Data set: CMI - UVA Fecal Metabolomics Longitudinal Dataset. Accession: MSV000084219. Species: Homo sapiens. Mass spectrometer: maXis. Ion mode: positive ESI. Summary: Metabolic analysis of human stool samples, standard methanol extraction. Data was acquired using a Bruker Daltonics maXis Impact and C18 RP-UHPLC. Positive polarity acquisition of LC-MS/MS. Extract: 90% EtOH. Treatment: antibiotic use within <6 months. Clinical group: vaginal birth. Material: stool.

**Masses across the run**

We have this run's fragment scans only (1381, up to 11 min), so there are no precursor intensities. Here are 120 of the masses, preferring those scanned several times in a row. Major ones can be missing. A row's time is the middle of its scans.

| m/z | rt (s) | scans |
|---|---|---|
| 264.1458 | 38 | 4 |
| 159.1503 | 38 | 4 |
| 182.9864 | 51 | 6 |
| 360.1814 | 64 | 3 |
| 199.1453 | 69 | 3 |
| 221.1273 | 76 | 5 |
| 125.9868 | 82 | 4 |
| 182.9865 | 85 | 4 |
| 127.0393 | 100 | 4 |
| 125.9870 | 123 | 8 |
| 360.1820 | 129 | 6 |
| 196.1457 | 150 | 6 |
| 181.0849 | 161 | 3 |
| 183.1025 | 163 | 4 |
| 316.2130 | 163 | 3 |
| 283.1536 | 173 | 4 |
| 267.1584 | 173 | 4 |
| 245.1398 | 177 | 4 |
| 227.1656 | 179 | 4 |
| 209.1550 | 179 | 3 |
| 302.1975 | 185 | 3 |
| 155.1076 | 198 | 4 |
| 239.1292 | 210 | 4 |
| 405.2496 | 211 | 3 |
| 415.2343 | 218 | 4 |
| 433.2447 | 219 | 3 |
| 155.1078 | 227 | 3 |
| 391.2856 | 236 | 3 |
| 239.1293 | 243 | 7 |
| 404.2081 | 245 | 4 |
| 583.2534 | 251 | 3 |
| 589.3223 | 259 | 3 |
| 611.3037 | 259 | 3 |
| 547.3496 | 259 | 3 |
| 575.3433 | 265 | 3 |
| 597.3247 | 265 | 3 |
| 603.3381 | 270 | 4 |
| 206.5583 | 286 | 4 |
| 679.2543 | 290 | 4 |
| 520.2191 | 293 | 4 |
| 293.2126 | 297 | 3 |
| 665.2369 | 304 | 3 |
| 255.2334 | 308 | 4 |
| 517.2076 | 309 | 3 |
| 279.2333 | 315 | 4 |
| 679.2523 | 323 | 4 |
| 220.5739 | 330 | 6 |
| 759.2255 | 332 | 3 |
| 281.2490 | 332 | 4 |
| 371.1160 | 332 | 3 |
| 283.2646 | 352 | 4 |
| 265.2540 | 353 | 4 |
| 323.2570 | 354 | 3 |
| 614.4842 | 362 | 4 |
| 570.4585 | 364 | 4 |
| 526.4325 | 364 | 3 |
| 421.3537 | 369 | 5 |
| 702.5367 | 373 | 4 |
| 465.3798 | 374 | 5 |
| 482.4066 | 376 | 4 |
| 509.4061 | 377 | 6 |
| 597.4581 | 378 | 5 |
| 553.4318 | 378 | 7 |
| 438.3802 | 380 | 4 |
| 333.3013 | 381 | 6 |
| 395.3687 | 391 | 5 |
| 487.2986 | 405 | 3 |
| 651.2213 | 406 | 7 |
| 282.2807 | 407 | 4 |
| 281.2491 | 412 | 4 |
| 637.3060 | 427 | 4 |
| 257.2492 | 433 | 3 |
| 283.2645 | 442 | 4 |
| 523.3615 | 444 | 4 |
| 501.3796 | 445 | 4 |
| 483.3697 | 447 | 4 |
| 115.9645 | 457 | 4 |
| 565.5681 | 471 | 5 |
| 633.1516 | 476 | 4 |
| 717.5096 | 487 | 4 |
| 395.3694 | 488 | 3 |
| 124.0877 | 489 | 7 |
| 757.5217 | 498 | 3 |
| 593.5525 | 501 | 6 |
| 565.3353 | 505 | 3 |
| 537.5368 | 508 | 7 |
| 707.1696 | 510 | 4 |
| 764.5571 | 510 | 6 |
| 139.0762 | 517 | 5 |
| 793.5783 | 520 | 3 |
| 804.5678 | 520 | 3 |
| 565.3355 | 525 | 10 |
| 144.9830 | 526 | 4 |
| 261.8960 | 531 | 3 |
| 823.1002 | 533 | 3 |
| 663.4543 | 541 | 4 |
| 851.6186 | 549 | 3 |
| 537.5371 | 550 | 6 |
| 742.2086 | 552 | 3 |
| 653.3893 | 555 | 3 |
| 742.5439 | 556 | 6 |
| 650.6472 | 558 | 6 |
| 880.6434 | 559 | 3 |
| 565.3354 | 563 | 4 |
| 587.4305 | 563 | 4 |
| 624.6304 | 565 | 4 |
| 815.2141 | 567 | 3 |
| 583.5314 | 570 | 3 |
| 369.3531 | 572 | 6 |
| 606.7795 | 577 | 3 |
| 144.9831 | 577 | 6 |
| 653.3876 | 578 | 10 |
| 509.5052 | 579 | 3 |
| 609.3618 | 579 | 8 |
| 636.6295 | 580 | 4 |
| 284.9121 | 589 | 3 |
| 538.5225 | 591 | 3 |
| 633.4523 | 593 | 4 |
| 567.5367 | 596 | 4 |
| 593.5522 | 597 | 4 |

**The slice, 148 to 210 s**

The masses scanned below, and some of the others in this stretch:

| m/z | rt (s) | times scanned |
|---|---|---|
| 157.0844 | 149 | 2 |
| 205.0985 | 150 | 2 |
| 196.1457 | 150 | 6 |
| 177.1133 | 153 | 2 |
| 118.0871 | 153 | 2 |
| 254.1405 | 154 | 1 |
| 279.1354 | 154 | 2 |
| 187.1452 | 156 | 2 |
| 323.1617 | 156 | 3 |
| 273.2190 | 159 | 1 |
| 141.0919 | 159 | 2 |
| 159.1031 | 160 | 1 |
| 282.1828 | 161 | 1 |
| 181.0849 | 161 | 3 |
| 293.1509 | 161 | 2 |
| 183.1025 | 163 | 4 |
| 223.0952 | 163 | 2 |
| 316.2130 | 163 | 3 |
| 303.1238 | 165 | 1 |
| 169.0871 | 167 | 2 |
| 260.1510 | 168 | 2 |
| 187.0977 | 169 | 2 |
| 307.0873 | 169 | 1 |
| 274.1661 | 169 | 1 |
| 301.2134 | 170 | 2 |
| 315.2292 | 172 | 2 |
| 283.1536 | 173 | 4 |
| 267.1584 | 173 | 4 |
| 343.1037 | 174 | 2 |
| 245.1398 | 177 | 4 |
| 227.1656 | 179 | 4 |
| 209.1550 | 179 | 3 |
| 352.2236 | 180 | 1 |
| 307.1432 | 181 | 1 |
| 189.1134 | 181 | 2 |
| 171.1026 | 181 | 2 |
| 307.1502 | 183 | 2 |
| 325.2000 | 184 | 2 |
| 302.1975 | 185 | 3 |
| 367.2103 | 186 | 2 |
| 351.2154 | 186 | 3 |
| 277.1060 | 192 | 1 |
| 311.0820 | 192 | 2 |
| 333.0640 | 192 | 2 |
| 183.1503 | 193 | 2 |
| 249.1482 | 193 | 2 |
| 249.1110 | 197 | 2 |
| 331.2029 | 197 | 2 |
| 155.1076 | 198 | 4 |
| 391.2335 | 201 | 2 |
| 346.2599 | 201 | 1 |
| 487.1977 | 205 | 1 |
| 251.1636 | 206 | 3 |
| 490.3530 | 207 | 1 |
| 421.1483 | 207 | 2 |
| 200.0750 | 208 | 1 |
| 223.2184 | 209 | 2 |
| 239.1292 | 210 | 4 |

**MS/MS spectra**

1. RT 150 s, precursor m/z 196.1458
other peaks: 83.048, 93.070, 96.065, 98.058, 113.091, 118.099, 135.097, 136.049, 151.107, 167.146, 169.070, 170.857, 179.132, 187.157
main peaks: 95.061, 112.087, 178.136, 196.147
C10H18N3O+; most likely C10H17N3O as [M+H]+. No structure assigned. A better scan would help confirm this.
Fragment ions: 95.061 C5H7N2+; 112.087 C5H10N3+ loss of C5H8O; 196.147 precursor
Possible structures for C10H17N3O [M+H]+ (probability): N-[2-(1H-imidazol-4-yl)ethyl]-3-methylbutanamide, CC(C)CC(=O)NCCc1c[nH]cn1 7%; N-[2-(1H-imidazol-5-yl)ethyl]pentanamide, CCCCC(=O)NCCc1cnc[nH]1 (in silico) 3%; not listed 90%

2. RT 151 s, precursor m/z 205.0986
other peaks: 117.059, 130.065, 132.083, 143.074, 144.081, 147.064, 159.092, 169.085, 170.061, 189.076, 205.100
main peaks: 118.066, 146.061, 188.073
C11H12N2O2, seen as [M+H]+. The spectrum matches Tryptophan, NC(Cc1c[nH]c2ccccc12)C(=O)O (MSI level 2). The spectrum does not separate it from O=C(O)CNCc1c[nH]c2ccccc12.
Fragment ions: 118.066 C8H8N+ loss of C3H5NO2; 130.065 C9H8N+ loss of C2H5NO2; 144.081 C10H10N+ loss of CH3NO2; 146.061 C9H8NO+ loss of C2H5NO; 159.092 C10H11N2+ loss of CH2O2; 170.061 C11H8NO+ loss of H2O + NH3; 188.073 C11H10NO2+ loss of NH3; 205.100 precursor

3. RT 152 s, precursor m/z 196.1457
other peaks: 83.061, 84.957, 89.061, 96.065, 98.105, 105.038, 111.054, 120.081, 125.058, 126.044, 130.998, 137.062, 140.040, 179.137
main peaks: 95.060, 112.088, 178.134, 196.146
C10H18N3O+; most likely C10H17N3O as [M+H]+. No structure assigned. Class: Fatty Acyls.
Fragment ions: 95.060 C5H7N2+; 112.088 C5H10N3+ loss of C5H8O; 178.134 C10H16N3+ loss of H2O; 196.146 precursor

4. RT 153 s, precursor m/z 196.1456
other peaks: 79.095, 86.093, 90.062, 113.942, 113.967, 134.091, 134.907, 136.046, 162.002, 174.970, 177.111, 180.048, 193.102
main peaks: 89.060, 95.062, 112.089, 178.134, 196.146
C10H18N3O+; most likely C10H17N3O as [M+H]+. No structure assigned.
Fragment ions: 95.062 C5H7N2+; 178.134 C10H16N3+ loss of H2O; 196.146 precursor
Possible structures for C10H17N3O [M+H]+ (probability): N-[2-(1H-imidazol-4-yl)ethyl]-3-methylbutanamide, CC(C)CC(=O)NCCc1c[nH]cn1 8%; N-[2-(1H-imidazol-5-yl)ethyl]pentanamide, CCCCC(=O)NCCc1cnc[nH]1 (in silico) 4%; not listed 88%

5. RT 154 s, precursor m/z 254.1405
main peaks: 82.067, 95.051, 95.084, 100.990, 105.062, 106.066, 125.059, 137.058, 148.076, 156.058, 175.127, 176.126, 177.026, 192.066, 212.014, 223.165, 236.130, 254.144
Ion formula probably C13H20NO4+.

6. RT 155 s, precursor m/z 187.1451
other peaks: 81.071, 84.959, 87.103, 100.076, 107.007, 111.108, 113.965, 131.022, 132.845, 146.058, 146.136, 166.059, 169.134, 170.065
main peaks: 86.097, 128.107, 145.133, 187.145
N-(5-acetamidopentyl)acetamide, CC(=O)NCCCCCNC(C)=O; C9H18N2O2, [M+H]+. No standard was run. Class: Carboxylic acids and derivatives.
Fragment ions: 81.071 C6H9+; 86.097 C5H12N+; 128.107 C7H14NO+ (*CCCCCNC(C)=O); 145.133 C7H17N2O+ loss of C2H2O; 169.134 C9H17N2O+ loss of H2O; 187.145 precursor
Possible structures for C9H18N2O2 [M+H]+ (probability): N-(5-acetamidopentyl)acetamide, CC(=O)NCCCCCNC(C)=O 97%; not listed 3%

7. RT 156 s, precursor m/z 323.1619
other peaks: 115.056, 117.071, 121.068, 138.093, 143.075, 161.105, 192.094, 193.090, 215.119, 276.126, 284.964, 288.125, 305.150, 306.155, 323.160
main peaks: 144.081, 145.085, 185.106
C16H23N2O5+; most likely C16H22N2O5 as [M+H]+. No structure assigned.
Fragment ions: 115.056 C9H7+; 117.071 C9H9+; 144.081 C10H10N+; 288.125 C16H18NO4+ loss of H2O + NH3; 305.150 C16H21N2O4+ loss of H2O; 323.160 precursor
Possible structures for C16H22N2O5 [M+H]+ (probability): OCC1OC(O)C(NCCc2c[nH]c3ccccc23)C(O)C1O (in silico) 12%; NCCc1cn(C2OC(CO)C(O)C(O)C2O)c2ccccc12 6%; OCC1OC(NCCc2c[nH]c3ccccc23)C(O)C(O)C1O (in silico) 4%; not listed 78%

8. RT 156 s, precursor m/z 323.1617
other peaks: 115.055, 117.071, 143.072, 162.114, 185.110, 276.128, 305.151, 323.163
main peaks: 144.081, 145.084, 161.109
C16H23N2O5+; most likely C16H22N2O5 as [M+H]+. No structure assigned.
Fragment ions: 144.081 C10H10N+; 161.109 C10H13N2+; 305.151 C16H21N2O4+ loss of H2O; 323.163 precursor
Possible structures for C16H22N2O5 [M+H]+ (probability): OCC1OC(O)C(NCCc2c[nH]c3ccccc23)C(O)C1O (in silico) 9%; O=CC(NCCc1c[nH]c2ccccc12)C(O)C(O)C(O)CO (in silico) 3%; OCC1OC(NCCc2c[nH]c3ccccc23)C(O)C(O)C1O (in silico) 3%; not listed 85%

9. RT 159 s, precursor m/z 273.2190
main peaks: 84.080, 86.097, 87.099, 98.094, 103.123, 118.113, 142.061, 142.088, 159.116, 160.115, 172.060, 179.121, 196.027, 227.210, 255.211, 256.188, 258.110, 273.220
C14H29N2O3+; most likely C14H28N2O3 as [M+H]+. No structure assigned.

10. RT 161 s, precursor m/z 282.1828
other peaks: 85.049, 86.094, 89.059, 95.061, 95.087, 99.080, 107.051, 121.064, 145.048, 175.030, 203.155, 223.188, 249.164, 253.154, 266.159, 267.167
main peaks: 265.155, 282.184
C14H24N3O3+; most likely C14H23N3O3 as [M+H]+. No structure assigned.
Fragment ions: 95.061 C5H7N2+; 95.087 C7H11+; 99.080 C6H11O+; 121.064 C6H7N3+•; 203.155 C13H19N2+ loss of CH5NO3; 253.154 C13H21N2O3+ loss of CH3N; 265.155 C14H21N2O3+ loss of NH3; 282.184 precursor

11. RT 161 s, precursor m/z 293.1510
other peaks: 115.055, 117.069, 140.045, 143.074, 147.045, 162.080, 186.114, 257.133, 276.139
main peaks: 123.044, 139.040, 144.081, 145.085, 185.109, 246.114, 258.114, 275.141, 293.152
C15H21N2O4+; most likely C15H20N2O4 as [M+H]+. No structure assigned.
Fragment ions: 123.044 C7H7O2+; 139.040 C7H7O3+; 144.081 C10H10N+; 147.045 C9H7O2+; 185.109 C12H13N2+; 246.114 C14H16NO3+ loss of CH5NO; 258.114 C15H16NO3+ loss of H2O + NH3; 275.141 C15H19N2O3+ loss of H2O; 293.152 precursor

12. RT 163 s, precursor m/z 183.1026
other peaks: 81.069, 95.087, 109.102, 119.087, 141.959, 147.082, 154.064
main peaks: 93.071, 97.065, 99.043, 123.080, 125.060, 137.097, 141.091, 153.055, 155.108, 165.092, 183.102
C10H15O3+; most likely C10H14O3 as [M+H]+. No structure assigned.
Fragment ions: 81.069 C6H9+; 93.071 C7H9+ loss of C3H6O3; 95.087 C7H11+ loss of C3H4O3; 97.065 C6H9O+ loss of C4H6O2; 99.043 C5H7O2+ loss of C5H8O; 109.102 C8H13+ loss of C2H2O3; 119.087 C9H11+ loss of CH2O2 + H2O; 125.060 C7H9O2+ loss of C3H6O; 137.097 C9H13O+ loss of CH2O2; 141.091 C8H13O2+ loss of C2H2O; 153.055 C8H9O3+ loss of C2H6; 155.108 C9H15O2+ loss of CO; 165.092 C10H13O2+ loss of H2O; 183.102 precursor

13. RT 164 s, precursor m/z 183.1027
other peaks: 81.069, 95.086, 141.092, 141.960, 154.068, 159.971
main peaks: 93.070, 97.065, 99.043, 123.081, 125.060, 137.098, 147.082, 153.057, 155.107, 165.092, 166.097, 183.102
C10H15O3+; most likely C10H14O3 as [M+H]+. No structure assigned.
Fragment ions: 81.069 C6H9+; 93.070 C7H9+ loss of C3H6O3; 95.086 C7H11+ loss of C3H4O3; 97.065 C6H9O+ loss of C4H6O2; 99.043 C5H7O2+ loss of C5H8O; 123.081 C8H11O+ loss of C2H4O2; 125.060 C7H9O2+ loss of C3H6O; 141.092 C8H13O2+ loss of C2H2O; 147.082 C10H11O+ loss of 2 H2O; 155.107 C9H15O2+ loss of CO; 165.092 C10H13O2+ loss of H2O; 183.102 precursor

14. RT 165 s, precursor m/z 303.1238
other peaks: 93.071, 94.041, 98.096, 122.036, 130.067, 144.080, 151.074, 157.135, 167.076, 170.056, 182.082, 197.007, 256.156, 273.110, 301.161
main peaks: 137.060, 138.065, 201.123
C17H19O5+; most likely C17H18O5 as [M+H]+. No structure assigned.
Fragment ions: 93.071 C7H9+; 137.060 C8H9O2+
Possible structures for C17H18O5 [M+H]+ (probability): COc1ccc(CCC(=O)c2c(O)cc(C)cc2O)cc1O 8%; Griffithane D, COC1=CC(=O)C(CCCc2ccc(O)c(OC)c2)=CC1=O 3%; not listed 89%

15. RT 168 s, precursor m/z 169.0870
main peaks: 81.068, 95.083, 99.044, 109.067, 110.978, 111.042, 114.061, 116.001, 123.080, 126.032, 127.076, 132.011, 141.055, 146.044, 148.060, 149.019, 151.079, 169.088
Neutral losses: C2H4 to 141.055, C2H2O to 127.076, CH2O2 to 123.080, C2H4O2 to 109.067. Fragments with one fitting formula: 127.076 C7H11O2+.

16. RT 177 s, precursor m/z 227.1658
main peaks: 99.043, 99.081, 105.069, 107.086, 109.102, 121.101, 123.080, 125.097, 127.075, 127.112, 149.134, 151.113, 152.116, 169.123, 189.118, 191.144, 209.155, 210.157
The ion is C13H23O3+. May be an in-source fragment.
Fragment ions: 99.081 C6H11O+; 107.086 C8H11+; 109.102 C8H13+; 121.101 C9H13+; 123.080 C8H11O+; 125.097 C8H13O+; 127.075 C7H11O2+; 127.112 C8H15O+; 149.134 C11H17+ loss of C2H6O3; 151.113 C10H15O+ loss of C3H8O2; 169.123 C10H17O2+ loss of C3H6O; 191.144 C13H19O+ loss of 2 H2O; 209.155 C13H21O2+ loss of H2O

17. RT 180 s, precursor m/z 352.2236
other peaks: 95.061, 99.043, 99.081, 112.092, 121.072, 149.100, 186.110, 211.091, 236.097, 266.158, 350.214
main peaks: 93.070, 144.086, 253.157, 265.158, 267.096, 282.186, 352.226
Fragments with one fitting formula: 99.081 C6H11O+, 95.061 C5H7N2+, 93.070 C7H9+. Ranked ion formulas (unconfirmed): C18H30N3O4+ 0.10.

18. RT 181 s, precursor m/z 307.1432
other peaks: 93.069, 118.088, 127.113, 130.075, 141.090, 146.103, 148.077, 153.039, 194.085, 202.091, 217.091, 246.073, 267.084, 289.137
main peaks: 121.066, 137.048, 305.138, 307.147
Fragments with one fitting formula: 121.066 C8H9O+.

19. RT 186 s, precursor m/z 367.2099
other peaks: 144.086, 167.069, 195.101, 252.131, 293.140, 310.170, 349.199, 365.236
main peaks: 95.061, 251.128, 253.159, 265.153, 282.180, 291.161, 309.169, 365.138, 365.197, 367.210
Ion formula probably C18H32NaO6+. A better scan would help confirm this.

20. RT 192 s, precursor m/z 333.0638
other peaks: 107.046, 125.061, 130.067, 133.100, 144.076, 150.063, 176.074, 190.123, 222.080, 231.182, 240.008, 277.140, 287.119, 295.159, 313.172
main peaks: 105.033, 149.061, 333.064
[M+Na]+ of C12H14N4O4S, probably Sulfadimethoxine, COc1cc(NS(=O)(=O)c2ccc(N)cc2)nc(OC)n1. Class: Benzene and substituted derivatives. Another ion of the same compound would help confirm this.
Fragment ions: 105.033 C7H5O+; 125.061 C7H9O2+; 130.067 C9H8N+; 149.061 C9H9O2+; 240.008 C8H6N3O4S+ loss of C4H8NNa; 333.064 precursor

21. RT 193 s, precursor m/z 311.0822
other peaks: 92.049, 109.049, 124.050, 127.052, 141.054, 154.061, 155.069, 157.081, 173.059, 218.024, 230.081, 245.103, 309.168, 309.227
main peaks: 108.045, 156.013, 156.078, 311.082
Comes out with scan 20, and together they fit one molecule, C12H14N4O4S, as [M+Na]+ there and [M+H]+ here. [M+H]+ of C12H14N4O4S, probably Sulfadimethoxine, COc1cc(NS(=O)(=O)c2ccc(N)cc2)nc(OC)n1. Class: Benzene and substituted derivatives.
Fragment ions: 92.049 C6H6N+ (*c1ccc(N)cc1); 108.045 C6H6NO+; 127.052 C5H7N2O2+; 141.054 C7H9O3+; 154.061 C6H8N3O2+ (*Nc1cc(OC)nc(OC)n1); 156.013 C6H6NO2S+ (*S(=O)(=O)c1ccc(N)cc1); 156.078 C6H10N3O2+ (*Nc1cc(OC)nc(OC)n1); 218.024 C6H8N3O4S+ (*S(=O)(=O)Nc1cc(OC)nc(OC)n1); 245.103 C12H13N4O2+ loss of H2O2S; 311.082 precursor
Possible structures for C12H14N4O4S [M+H]+ (probability): Sulfadimethoxine, COc1cc(NS(=O)(=O)c2ccc(N)cc2)nc(OC)n1 79%; sulphamoprine, COc1cc(OC)nc(NS(=O)(=O)c2ccc(N)cc2)n1 9%; Sulfadoxine, COc1ncnc(NS(=O)(=O)c2ccc(N)cc2)c1OC 5%; not listed 7%

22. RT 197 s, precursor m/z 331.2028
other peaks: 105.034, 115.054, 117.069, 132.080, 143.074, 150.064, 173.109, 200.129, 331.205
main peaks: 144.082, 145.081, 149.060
C19H27N2O3+; most likely C19H26N2O3 as [M+H]+. No structure assigned. Class: Indoles and derivatives.
Fragment ions: 144.082 C10H10N+; 149.060 C9H9O2+; 173.109 C11H13N2+; 331.205 precursor

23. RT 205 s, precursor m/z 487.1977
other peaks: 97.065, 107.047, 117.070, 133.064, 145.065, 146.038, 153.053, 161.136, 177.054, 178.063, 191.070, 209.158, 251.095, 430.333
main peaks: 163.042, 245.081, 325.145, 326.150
Ion formula probably C26H31O9+.
Fragment ions: 97.065 C6H9O+; 117.070 C9H9+; 145.065 C10H9O+; 191.070 C11H11O3+; 245.081 C14H13O4+; 325.145 C20H21O4+

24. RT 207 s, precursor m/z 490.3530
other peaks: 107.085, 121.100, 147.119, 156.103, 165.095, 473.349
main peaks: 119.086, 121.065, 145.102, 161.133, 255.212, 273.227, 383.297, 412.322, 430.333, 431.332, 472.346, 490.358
C29H48NO5+; most likely C29H47NO5 as [M+H]+. No structure assigned. Class: Steroids and steroid derivatives.
Fragment ions: 107.085 C8H11+; 119.086 C9H11+; 121.065 C8H9O+; 145.102 C11H13+; 156.103 C8H14NO2+; 161.133 C12H17+; 255.212 C19H27+; 383.297 C26H39O2+; 412.322 C27H42NO2+ loss of C2H6O3; 430.333 C27H44NO3+ loss of C2H4O2; 472.346 C29H46NO4+ loss of H2O; 473.349 C29H47NO4+•; 490.358 precursor
Possible structures for C29H47NO5 [M+H]+ (probability): CC(=O)OC1CC(CO)CNC12OC1CC3C4CCC5CC(O)CCC5(C)C4CCC3(C)C1C2C (in silico) 15%; CC(=O)OC1CCC2(C)C(CCC3C2CCC2(C)C3CC3OC4(NCC(CO)CC4O)C(C)C32)C1 (in silico) 3%; not listed 82%

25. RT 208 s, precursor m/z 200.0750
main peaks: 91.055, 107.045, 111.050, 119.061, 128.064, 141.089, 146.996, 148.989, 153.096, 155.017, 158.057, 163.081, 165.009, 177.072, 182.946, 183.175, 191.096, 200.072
The ion is C9H14NO2S+. Much of the strong signal is not assigned to this ion.

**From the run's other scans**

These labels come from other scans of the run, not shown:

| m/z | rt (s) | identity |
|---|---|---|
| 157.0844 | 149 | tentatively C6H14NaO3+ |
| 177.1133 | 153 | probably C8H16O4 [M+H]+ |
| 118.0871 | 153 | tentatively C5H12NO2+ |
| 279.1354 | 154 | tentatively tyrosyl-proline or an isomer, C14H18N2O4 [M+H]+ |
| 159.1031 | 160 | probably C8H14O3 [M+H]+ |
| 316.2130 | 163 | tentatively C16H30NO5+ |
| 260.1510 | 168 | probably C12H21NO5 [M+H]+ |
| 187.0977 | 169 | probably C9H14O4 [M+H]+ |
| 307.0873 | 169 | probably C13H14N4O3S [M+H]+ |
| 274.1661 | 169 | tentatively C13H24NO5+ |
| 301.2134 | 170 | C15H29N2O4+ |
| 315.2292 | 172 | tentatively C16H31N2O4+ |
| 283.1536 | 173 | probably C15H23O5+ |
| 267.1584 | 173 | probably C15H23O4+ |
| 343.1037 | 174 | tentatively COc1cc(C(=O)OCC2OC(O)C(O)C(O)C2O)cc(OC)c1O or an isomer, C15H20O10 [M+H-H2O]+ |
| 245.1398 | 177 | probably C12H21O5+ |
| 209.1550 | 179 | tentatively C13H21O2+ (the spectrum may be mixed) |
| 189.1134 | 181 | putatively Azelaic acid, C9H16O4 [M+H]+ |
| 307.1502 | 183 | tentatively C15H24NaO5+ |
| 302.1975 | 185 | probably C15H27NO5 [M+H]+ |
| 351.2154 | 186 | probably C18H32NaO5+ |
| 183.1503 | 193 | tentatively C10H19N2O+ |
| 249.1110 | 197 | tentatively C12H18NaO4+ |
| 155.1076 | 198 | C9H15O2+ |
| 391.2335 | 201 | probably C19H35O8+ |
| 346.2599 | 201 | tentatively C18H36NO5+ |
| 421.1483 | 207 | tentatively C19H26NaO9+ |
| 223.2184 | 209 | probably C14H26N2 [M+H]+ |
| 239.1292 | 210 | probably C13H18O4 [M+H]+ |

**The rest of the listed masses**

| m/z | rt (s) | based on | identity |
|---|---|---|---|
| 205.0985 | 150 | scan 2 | putatively Tryptophan or an isomer, C11H12N2O2 [M+H]+ |
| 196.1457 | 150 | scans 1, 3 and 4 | probably C10H17N3O [M+H]+ |
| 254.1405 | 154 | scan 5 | tentatively C13H20NO4+ |
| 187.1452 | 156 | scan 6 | N-(5-acetamidopentyl)acetamide, C9H18N2O2 [M+H]+ |
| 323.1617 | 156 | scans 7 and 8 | probably C16H22N2O5 [M+H]+ |
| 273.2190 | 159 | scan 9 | probably C14H28N2O3 [M+H]+ |
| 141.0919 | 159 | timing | probably [M+H-H2O]+ of the molecule that gives 159.1031 (C8H14O3) |
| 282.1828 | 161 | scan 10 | probably C14H23N3O3 [M+H]+ |
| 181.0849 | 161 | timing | probably [M+Na]+ of the molecule that gives 159.1031 (C8H14O3) |
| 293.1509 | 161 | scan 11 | probably C15H20N2O4 [M+H]+ |
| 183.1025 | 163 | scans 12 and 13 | probably C10H14O3 [M+H]+ |
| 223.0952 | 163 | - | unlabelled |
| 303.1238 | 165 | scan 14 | probably C17H18O5 [M+H]+ |
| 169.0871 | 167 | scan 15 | unlabelled |
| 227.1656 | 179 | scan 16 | C13H23O3+ |
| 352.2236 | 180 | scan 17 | unlabelled |
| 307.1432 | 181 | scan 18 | unlabelled |
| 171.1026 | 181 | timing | probably [M+H-H2O]+ of the molecule that gives 189.1134 (putatively Azelaic acid) |
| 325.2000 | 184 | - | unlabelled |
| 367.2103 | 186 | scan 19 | tentatively C18H32NaO6+ |
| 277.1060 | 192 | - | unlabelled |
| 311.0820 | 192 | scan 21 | likely Sulfadimethoxine, C12H14N4O4S [M+H]+, often an added standard |
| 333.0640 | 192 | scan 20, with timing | probably [M+Na]+ of the molecule that gives 311.0820 (likely Sulfadimethoxine), often an added standard |
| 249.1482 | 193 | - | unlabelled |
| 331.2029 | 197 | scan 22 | probably C19H26N2O3 [M+H]+ |
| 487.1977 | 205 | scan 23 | tentatively C26H31O9+ |
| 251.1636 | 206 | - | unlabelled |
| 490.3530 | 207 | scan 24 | probably C29H47NO5 [M+H]+ |
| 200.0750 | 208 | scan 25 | probably C9H14NO2S+ (the spectrum may be mixed) |

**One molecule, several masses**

- At 160 s, 3 masses probably come from one molecule, C8H14O3: 159.1031 [M+H]+, 181.0849 [M+Na]+ and 141.0919 [M+H-H2O]+.
- At 181 s, 2 masses probably come from one molecule, putatively Azelaic acid (C9H16O4): 189.1134 [M+H]+ and 171.1026 [M+H-H2O]+.
- At 192 s, 2 masses probably come from one molecule, likely Sulfadimethoxine (C12H14N4O4S), often an added standard: 311.0820 [M+H]+ and 333.0640 [M+Na]+.